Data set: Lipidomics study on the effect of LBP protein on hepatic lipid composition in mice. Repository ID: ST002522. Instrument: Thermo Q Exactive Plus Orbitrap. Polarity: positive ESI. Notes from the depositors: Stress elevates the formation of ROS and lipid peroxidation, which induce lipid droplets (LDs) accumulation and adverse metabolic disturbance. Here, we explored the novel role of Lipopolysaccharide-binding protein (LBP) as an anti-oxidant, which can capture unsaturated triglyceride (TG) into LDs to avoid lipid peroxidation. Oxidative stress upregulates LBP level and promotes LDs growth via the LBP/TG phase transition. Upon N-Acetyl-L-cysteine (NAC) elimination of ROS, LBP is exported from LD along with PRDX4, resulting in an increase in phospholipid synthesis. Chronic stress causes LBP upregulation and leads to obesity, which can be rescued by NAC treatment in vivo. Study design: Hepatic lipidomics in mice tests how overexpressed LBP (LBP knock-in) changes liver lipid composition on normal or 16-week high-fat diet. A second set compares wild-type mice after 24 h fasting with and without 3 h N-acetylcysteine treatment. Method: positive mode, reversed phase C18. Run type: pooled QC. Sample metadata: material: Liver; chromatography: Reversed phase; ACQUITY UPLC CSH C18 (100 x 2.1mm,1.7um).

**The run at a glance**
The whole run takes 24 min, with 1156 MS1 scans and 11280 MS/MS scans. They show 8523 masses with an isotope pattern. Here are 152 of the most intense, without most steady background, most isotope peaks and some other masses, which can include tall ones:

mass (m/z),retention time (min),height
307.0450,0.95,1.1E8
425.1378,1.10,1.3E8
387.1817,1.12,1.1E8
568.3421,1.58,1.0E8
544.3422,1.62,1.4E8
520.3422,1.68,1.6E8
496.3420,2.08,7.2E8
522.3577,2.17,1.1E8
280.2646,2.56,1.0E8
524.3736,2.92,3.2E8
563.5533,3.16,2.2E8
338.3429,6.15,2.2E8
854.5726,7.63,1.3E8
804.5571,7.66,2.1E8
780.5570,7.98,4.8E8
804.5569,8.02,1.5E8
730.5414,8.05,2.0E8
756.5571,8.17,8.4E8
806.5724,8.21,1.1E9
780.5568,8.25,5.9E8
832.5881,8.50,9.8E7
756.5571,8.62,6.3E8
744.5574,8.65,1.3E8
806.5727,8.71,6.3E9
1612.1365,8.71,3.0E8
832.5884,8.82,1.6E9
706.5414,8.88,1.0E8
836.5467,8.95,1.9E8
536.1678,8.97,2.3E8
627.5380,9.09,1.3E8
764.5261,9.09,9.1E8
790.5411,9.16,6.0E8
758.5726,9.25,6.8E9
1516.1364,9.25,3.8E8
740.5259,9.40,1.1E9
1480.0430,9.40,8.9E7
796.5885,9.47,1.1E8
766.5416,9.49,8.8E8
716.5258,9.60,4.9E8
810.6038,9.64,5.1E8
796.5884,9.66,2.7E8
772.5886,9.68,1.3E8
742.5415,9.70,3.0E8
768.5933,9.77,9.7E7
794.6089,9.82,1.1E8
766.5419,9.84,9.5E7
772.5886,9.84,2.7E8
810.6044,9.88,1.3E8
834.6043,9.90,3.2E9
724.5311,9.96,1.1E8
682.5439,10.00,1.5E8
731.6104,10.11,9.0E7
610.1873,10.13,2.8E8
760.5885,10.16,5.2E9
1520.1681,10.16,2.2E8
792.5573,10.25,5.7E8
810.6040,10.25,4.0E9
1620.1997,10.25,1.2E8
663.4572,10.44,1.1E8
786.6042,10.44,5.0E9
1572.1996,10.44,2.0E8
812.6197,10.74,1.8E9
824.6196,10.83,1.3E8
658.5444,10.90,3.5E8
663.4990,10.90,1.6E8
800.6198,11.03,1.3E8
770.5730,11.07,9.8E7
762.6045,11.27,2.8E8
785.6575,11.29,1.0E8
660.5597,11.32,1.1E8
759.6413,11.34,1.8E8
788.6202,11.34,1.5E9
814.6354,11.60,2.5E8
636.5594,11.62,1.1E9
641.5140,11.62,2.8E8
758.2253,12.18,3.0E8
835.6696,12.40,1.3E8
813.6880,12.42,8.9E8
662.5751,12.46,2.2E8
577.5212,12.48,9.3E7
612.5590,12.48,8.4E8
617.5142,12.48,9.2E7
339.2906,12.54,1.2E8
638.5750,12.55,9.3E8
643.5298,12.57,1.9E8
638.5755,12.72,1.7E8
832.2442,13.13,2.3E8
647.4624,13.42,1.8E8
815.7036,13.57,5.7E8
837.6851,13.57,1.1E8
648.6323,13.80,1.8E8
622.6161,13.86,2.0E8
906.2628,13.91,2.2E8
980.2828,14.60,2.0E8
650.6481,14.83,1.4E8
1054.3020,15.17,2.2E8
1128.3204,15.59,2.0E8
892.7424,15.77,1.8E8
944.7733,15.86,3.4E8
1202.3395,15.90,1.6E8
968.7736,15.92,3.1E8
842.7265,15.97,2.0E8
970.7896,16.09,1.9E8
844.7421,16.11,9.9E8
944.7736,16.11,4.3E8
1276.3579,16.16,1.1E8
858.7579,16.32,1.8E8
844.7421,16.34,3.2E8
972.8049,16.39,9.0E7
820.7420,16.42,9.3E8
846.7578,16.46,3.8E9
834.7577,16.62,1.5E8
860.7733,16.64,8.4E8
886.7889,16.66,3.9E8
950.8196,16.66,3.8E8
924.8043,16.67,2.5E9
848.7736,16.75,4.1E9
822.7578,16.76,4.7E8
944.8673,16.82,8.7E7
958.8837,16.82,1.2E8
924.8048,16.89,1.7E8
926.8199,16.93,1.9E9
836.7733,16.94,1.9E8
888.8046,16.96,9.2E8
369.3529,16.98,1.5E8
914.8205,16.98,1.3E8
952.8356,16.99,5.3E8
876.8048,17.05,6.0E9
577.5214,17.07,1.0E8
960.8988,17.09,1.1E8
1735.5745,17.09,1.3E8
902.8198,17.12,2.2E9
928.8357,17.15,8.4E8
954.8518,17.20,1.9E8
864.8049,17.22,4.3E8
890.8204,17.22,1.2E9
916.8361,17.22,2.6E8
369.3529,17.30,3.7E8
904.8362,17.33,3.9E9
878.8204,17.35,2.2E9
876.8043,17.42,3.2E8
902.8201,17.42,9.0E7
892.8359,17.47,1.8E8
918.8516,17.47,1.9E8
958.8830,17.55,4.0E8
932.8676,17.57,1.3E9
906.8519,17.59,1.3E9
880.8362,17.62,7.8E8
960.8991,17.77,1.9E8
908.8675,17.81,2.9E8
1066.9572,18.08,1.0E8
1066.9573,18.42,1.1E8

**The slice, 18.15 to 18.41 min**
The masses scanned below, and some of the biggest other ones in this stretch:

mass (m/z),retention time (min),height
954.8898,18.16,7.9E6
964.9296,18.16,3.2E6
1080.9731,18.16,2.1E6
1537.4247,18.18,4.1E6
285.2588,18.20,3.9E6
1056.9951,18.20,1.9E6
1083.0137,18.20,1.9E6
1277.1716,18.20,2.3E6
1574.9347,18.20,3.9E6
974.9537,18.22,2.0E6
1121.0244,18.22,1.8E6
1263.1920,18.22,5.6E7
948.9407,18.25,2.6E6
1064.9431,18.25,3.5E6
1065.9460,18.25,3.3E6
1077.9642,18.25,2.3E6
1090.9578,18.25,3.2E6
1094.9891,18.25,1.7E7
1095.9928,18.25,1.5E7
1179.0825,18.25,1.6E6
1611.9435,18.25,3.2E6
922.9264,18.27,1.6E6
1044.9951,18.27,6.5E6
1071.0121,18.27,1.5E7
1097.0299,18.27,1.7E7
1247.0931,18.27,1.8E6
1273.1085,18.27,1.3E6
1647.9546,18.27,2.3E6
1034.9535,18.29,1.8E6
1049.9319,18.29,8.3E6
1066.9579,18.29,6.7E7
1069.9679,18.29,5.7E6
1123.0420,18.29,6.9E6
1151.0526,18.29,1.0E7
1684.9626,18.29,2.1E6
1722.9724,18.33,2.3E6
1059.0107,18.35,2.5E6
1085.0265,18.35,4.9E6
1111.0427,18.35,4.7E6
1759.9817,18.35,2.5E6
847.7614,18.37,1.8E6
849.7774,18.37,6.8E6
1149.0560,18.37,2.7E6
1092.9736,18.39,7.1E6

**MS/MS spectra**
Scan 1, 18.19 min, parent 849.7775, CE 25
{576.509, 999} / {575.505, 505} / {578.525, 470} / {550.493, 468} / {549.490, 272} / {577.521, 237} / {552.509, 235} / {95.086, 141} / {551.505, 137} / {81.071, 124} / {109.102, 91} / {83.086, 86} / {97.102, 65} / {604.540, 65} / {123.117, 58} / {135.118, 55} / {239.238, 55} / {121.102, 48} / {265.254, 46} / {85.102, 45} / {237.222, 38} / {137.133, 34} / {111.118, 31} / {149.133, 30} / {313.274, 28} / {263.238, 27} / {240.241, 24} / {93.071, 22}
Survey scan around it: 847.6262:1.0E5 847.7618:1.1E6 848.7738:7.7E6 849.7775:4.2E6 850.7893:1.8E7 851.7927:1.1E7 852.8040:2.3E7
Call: Composition C53H102NO6+; not identified further. What was isolated is the M+1 isotope of that ion.

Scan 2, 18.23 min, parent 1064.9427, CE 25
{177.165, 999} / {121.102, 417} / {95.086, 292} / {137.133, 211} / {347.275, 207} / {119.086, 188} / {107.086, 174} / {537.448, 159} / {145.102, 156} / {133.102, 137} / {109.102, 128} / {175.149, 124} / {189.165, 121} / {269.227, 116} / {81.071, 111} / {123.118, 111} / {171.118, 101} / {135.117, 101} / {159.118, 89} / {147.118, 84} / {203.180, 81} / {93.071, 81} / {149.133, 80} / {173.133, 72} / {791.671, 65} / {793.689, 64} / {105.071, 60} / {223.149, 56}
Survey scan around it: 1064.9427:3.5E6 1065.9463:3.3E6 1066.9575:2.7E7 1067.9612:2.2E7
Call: By mass alone: 173.133 C13H17+, 171.118 C13H15+, 159.118 C12H15+, 149.133 C11H17+, 147.118 C11H15+, 145.102 C11H13+, 137.133 C10H17+, 135.117 C10H15+, 133.102 C10H13+, 123.118 C9H15+, 119.086 C9H11+, 109.102 C8H13+, 107.086 C8H11+, 105.071 C8H9+, 95.086 C7H11+, 93.071 C7H9+, 81.071 C6H9+. No confident formula. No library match.

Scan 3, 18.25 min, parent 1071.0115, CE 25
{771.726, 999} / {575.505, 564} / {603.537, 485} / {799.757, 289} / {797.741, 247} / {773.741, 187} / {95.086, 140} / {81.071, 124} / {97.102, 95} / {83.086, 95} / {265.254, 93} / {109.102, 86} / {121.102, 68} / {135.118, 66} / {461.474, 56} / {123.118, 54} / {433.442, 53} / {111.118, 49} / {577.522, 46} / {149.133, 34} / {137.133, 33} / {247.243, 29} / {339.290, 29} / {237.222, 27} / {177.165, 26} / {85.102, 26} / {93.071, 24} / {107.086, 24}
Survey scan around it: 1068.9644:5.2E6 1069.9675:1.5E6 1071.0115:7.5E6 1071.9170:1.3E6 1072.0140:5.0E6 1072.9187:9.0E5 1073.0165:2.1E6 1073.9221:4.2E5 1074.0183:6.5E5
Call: Ion formula probably C69H132NO6+.

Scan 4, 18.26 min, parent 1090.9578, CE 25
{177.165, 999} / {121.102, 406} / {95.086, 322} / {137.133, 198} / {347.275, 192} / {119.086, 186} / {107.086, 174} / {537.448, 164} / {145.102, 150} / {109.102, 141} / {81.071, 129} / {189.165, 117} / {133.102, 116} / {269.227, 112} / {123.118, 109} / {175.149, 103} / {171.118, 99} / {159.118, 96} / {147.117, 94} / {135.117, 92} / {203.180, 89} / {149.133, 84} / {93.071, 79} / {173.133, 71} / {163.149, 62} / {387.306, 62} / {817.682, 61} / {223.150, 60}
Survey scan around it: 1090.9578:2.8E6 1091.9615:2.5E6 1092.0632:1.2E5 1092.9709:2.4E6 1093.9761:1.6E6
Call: By mass alone: 171.118 C13H15+, 163.149 C12H19+, 159.118 C12H15+, 149.133 C11H17+, 145.102 C11H13+, 137.133 C10H17+, 135.117 C10H15+, 133.102 C10H13+, 123.118 C9H15+, 119.086 C9H11+, 109.102 C8H13+, 107.086 C8H11+, 95.086 C7H11+, 93.071 C7H9+, 81.071 C6H9+. No confident formula. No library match.

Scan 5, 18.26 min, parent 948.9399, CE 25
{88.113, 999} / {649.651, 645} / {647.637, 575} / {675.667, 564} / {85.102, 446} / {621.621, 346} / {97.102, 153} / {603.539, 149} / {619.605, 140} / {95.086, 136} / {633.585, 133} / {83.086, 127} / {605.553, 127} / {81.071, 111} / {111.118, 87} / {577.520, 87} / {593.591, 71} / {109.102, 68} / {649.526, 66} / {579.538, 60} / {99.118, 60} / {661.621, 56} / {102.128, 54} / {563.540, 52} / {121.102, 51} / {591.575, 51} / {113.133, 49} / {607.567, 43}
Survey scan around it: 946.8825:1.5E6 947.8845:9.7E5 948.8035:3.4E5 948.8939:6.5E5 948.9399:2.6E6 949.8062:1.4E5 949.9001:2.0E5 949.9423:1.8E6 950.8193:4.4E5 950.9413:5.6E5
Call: By mass alone: 111.118 C8H15+, 109.102 C8H13+, 102.128 C6H16N+, 99.118 C7H15+, 97.102 C7H13+, 95.086 C7H11+, 88.113 C5H14N+, 85.102 C6H13+, 83.086 C6H11+, 81.071 C6H9+. No confident formula. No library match.

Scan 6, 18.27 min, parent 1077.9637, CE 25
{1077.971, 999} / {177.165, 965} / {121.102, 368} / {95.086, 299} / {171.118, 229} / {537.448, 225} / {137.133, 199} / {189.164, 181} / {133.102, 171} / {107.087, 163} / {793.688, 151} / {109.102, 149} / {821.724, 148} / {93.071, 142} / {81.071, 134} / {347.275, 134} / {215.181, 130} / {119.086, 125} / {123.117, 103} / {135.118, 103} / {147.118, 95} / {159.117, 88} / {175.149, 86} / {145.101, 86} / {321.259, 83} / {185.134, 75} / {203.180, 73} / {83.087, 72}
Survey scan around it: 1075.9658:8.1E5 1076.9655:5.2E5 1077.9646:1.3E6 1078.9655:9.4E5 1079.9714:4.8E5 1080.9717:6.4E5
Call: By mass alone: 171.118 C13H15+, 147.118 C11H15+, 137.133 C10H17+, 135.118 C10H15+, 133.102 C10H13+, 123.117 C9H15+, 119.086 C9H11+, 109.102 C8H13+, 107.087 C8H11+, 95.086 C7H11+, 93.071 C7H9+, 83.087 C6H11+, 81.071 C6H9+. No confident formula. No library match.

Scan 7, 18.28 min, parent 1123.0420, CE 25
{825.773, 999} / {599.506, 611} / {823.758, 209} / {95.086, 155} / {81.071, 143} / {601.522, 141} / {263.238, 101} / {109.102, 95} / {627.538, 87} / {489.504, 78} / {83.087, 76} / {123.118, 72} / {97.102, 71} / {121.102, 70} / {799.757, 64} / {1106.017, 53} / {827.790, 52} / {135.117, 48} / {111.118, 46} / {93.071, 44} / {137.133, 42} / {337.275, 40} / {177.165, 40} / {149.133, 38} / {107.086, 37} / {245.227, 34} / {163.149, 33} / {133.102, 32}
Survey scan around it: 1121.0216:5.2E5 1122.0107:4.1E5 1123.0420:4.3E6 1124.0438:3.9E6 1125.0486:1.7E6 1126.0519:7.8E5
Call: Composition C73H136NO6+; not identified further.

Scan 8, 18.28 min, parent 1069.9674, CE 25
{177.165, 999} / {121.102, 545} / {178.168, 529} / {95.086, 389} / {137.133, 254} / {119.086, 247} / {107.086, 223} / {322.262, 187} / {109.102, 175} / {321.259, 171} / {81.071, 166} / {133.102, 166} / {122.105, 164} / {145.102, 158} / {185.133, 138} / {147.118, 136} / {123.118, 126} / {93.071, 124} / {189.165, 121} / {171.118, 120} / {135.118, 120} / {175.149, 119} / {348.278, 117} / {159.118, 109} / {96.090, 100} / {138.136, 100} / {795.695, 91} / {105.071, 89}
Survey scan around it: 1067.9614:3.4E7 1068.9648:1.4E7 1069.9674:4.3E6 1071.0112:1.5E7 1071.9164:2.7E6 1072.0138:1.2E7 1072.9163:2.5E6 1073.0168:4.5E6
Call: By mass alone: 171.118 C13H15+, 159.118 C12H15+, 147.118 C11H15+, 145.102 C11H13+, 137.133 C10H17+, 135.118 C10H15+, 133.102 C10H13+, 123.118 C9H15+, 119.086 C9H11+, 109.102 C8H13+, 107.086 C8H11+, 105.071 C8H9+, 95.086 C7H11+, 93.071 C7H9+, 81.071 C6H9+. No confident formula. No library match.

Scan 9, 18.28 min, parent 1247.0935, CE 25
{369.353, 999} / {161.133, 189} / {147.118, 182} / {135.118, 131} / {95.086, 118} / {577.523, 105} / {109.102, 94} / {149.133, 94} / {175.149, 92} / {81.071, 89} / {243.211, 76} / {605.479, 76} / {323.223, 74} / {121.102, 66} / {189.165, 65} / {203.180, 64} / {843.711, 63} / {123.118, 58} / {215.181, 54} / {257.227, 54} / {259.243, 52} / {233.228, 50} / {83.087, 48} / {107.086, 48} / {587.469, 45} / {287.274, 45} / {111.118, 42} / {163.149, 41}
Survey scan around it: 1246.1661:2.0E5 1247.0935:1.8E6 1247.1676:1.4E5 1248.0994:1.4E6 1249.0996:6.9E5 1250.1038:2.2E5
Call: By mass alone: 161.133 C12H17+, 149.133 C11H17+, 147.118 C11H15+, 135.118 C10H15+, 123.118 C9H15+, 109.102 C8H13+, 95.086 C7H11+, 81.071 C6H9+. No confident formula. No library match.

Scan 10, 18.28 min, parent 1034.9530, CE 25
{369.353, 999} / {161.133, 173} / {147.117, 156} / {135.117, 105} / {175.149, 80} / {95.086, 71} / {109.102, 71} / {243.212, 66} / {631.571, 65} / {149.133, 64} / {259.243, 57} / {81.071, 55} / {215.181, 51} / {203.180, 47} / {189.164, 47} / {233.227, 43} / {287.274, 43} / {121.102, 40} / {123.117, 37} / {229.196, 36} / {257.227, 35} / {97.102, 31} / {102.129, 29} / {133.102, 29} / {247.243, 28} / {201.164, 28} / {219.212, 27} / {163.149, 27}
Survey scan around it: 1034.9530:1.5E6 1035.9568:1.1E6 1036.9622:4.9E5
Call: By mass alone: 161.133 C12H17+, 149.133 C11H17+, 147.117 C11H15+, 135.117 C10H15+, 109.102 C8H13+, 95.086 C7H11+, 81.071 C6H9+. No confident formula. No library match.

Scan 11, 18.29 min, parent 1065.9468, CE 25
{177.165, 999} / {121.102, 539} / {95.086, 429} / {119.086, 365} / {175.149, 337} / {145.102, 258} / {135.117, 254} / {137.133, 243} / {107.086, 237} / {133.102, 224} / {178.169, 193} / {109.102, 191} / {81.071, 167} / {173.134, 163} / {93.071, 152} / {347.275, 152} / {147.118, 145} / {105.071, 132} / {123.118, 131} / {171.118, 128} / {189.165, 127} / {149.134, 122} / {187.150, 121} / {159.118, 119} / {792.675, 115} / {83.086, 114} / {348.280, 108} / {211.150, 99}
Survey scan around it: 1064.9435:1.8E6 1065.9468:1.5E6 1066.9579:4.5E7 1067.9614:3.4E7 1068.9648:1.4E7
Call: By mass alone: 173.134 C13H17+, 171.118 C13H15+, 159.118 C12H15+, 149.134 C11H17+, 147.118 C11H15+, 145.102 C11H13+, 137.133 C10H17+, 135.117 C10H15+, 133.102 C10H13+, 123.118 C9H15+, 119.086 C9H11+, 109.102 C8H13+, 107.086 C8H11+, 105.071 C8H9+, 95.086 C7H11+, 93.071 C7H9+, 83.086 C6H11+, 81.071 C6H9+. No confident formula. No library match.

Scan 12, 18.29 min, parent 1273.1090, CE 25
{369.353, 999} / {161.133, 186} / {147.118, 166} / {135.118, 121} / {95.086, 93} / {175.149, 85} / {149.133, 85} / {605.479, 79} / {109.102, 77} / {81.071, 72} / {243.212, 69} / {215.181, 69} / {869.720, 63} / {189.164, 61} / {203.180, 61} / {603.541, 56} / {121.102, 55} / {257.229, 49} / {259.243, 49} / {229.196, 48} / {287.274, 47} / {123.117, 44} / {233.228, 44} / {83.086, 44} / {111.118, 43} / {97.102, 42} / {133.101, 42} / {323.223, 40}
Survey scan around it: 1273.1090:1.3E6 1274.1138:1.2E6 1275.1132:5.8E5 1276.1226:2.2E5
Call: By mass alone: 161.133 C12H17+, 149.133 C11H17+, 147.118 C11H15+, 135.118 C10H15+, 109.102 C8H13+, 95.086 C7H11+, 81.071 C6H9+. No confident formula. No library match.

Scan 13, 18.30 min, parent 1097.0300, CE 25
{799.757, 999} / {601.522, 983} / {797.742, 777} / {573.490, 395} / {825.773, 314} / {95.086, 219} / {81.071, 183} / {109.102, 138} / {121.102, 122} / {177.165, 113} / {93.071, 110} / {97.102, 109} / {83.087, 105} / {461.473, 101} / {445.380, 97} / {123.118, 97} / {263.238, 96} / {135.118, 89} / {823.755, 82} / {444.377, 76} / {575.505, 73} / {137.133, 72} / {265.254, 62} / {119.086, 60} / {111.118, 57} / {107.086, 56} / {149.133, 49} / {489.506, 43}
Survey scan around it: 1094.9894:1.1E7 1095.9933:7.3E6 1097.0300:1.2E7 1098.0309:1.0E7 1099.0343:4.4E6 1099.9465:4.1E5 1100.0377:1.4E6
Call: Composition C71H134NO6+; not identified further.

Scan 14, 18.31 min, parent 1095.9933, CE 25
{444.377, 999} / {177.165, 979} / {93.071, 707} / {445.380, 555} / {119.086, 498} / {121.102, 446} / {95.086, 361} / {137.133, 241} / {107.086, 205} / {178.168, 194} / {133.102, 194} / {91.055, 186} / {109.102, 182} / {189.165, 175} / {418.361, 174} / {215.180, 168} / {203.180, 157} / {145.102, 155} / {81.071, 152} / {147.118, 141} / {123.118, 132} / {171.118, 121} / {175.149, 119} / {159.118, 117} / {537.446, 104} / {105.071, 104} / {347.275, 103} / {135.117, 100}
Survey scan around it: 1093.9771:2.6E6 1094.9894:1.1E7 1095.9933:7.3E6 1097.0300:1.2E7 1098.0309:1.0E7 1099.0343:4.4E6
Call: By mass alone: 171.118 C13H15+, 159.118 C12H15+, 147.118 C11H15+, 145.102 C11H13+, 137.133 C10H17+, 135.117 C10H15+, 133.102 C10H13+, 123.118 C9H15+, 119.086 C9H11+, 109.102 C8H13+, 107.086 C8H11+, 105.071 C8H9+, 95.086 C7H11+, 93.071 C7H9+, 91.055 C7H7+, 81.071 C6H9+. Commonly read as 91.055 (benzyl or tropylium), though other structures fit. No confident formula. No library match.

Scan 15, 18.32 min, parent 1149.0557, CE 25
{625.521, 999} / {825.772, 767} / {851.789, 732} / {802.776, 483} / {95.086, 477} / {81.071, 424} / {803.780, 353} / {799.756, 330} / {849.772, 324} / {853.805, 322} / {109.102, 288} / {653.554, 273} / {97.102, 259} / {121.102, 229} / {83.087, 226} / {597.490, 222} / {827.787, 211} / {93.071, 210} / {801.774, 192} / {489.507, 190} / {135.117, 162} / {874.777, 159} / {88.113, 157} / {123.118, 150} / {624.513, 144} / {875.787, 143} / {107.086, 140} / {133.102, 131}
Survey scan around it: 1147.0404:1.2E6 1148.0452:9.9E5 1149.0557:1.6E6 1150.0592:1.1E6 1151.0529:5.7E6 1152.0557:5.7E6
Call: Composition C73H139NNaO6+; not identified further. Another ion of the same compound would help confirm this.
Peak assignments:
  81.071 C6H9+
  83.087 C6H11+
  88.113 C5H14N+
  93.071 C7H9+
  95.086 C7H11+
  97.102 C7H13+
  107.086 C8H11+
  109.102 C8H13+
  123.118 C9H15+
  133.102 C10H13+
  135.117 C10H15+
  489.507 C34H65O+
  653.554 C41H74NaO4+
  799.756 C51H100NaO4+
  825.772 C53H102NaO4+
  827.787 C53H104NaO4+
  849.772 C55H102NaO4+
  851.789 C55H104NaO4+
  875.787 C57H104NaO4+

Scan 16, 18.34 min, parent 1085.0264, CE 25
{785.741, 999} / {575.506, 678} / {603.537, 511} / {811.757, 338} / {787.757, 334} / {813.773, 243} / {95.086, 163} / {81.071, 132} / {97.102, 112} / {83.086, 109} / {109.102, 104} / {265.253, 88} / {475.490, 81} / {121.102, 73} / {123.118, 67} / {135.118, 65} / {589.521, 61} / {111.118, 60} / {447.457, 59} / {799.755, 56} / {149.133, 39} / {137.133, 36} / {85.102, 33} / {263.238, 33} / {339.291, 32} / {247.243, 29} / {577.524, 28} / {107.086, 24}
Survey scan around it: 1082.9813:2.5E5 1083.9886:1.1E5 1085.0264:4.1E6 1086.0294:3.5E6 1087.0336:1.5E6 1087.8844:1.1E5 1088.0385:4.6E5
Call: Ion formula probably C70H134NO6+.
Peak assignments:
  81.071 C6H9+
  83.086 C6H11+
  95.086 C7H11+
  97.102 C7H13+
  109.102 C8H13+
  111.118 C8H15+
  123.118 C9H15+
  135.118 C10H15+
  475.490 C33H63O+
  603.537 C39H71O4+
  785.741 C52H97O4+
  787.757 C52H99O4+

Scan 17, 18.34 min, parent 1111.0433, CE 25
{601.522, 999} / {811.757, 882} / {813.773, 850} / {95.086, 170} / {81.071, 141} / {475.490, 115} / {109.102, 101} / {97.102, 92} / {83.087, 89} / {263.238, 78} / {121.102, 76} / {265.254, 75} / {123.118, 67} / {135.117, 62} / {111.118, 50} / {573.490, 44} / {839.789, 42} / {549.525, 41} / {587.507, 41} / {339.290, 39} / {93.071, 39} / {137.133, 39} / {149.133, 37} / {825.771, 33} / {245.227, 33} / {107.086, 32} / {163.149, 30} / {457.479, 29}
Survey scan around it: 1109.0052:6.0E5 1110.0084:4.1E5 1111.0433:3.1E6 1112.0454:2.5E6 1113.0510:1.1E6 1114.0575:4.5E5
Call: Composition C72H136NO6+; not identified further.

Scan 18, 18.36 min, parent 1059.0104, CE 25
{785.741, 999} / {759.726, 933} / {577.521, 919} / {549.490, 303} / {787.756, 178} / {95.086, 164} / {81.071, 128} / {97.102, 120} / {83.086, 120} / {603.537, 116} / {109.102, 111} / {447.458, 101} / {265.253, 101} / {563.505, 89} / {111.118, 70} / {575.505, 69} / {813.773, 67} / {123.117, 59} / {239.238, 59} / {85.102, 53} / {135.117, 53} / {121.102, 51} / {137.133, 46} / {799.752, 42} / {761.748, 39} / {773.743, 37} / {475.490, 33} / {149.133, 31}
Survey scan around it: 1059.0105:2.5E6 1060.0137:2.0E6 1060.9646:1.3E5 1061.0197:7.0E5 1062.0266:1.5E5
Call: Ion formula probably C68H132NO6+.

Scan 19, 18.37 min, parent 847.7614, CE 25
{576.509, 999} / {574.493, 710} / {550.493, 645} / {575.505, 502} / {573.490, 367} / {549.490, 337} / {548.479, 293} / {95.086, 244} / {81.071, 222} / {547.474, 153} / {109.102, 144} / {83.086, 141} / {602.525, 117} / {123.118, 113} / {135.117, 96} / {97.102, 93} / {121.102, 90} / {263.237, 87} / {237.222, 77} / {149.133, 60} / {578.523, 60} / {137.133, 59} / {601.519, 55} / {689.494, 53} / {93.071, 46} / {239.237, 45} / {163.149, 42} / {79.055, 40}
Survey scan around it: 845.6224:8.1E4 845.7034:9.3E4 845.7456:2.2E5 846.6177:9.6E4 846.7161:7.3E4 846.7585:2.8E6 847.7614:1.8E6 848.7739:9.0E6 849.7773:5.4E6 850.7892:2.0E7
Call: Composition C53H100NO6+; not identified further. What was isolated is the M+1 isotope of that ion.

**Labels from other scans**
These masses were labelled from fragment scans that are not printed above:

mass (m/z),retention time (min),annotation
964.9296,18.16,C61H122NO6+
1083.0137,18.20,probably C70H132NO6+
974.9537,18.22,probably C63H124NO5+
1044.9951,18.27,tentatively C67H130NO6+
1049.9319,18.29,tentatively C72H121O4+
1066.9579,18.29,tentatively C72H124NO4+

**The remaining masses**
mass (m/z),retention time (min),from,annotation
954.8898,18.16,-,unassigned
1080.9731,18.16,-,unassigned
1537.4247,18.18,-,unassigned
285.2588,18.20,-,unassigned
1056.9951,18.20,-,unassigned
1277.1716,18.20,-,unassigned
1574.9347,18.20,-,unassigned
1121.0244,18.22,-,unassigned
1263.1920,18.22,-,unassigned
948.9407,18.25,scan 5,unassigned
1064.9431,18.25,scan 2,unassigned
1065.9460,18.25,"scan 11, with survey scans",probably an isotope peak of 1064.9431
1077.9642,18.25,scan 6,unassigned
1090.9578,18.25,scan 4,unassigned
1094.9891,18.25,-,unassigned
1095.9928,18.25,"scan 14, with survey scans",probably an isotope peak of 1094.9891
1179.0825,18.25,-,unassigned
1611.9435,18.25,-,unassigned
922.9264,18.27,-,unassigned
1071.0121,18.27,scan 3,tentatively C69H132NO6+
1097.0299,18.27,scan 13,probably C71H134NO6+
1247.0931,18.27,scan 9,unassigned
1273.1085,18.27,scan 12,unassigned
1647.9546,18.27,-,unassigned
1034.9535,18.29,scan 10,unassigned
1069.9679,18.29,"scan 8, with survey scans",probably an isotope peak of 1066.9579
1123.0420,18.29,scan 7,probably C73H136NO6+
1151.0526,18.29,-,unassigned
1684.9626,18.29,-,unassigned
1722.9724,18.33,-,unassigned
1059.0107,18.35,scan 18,tentatively C68H132NO6+
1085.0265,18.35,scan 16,tentatively C70H134NO6+
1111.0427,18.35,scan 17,probably C72H136NO6+
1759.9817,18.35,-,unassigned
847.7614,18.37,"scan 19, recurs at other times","perhaps an isotope peak of C53H100NO6+ (perhaps background, or a peak's tail)"
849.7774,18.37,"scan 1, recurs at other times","perhaps an isotope peak of C53H102NO6+ (perhaps background, or a peak's tail)"
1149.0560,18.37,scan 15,probably C73H139NNaO6+
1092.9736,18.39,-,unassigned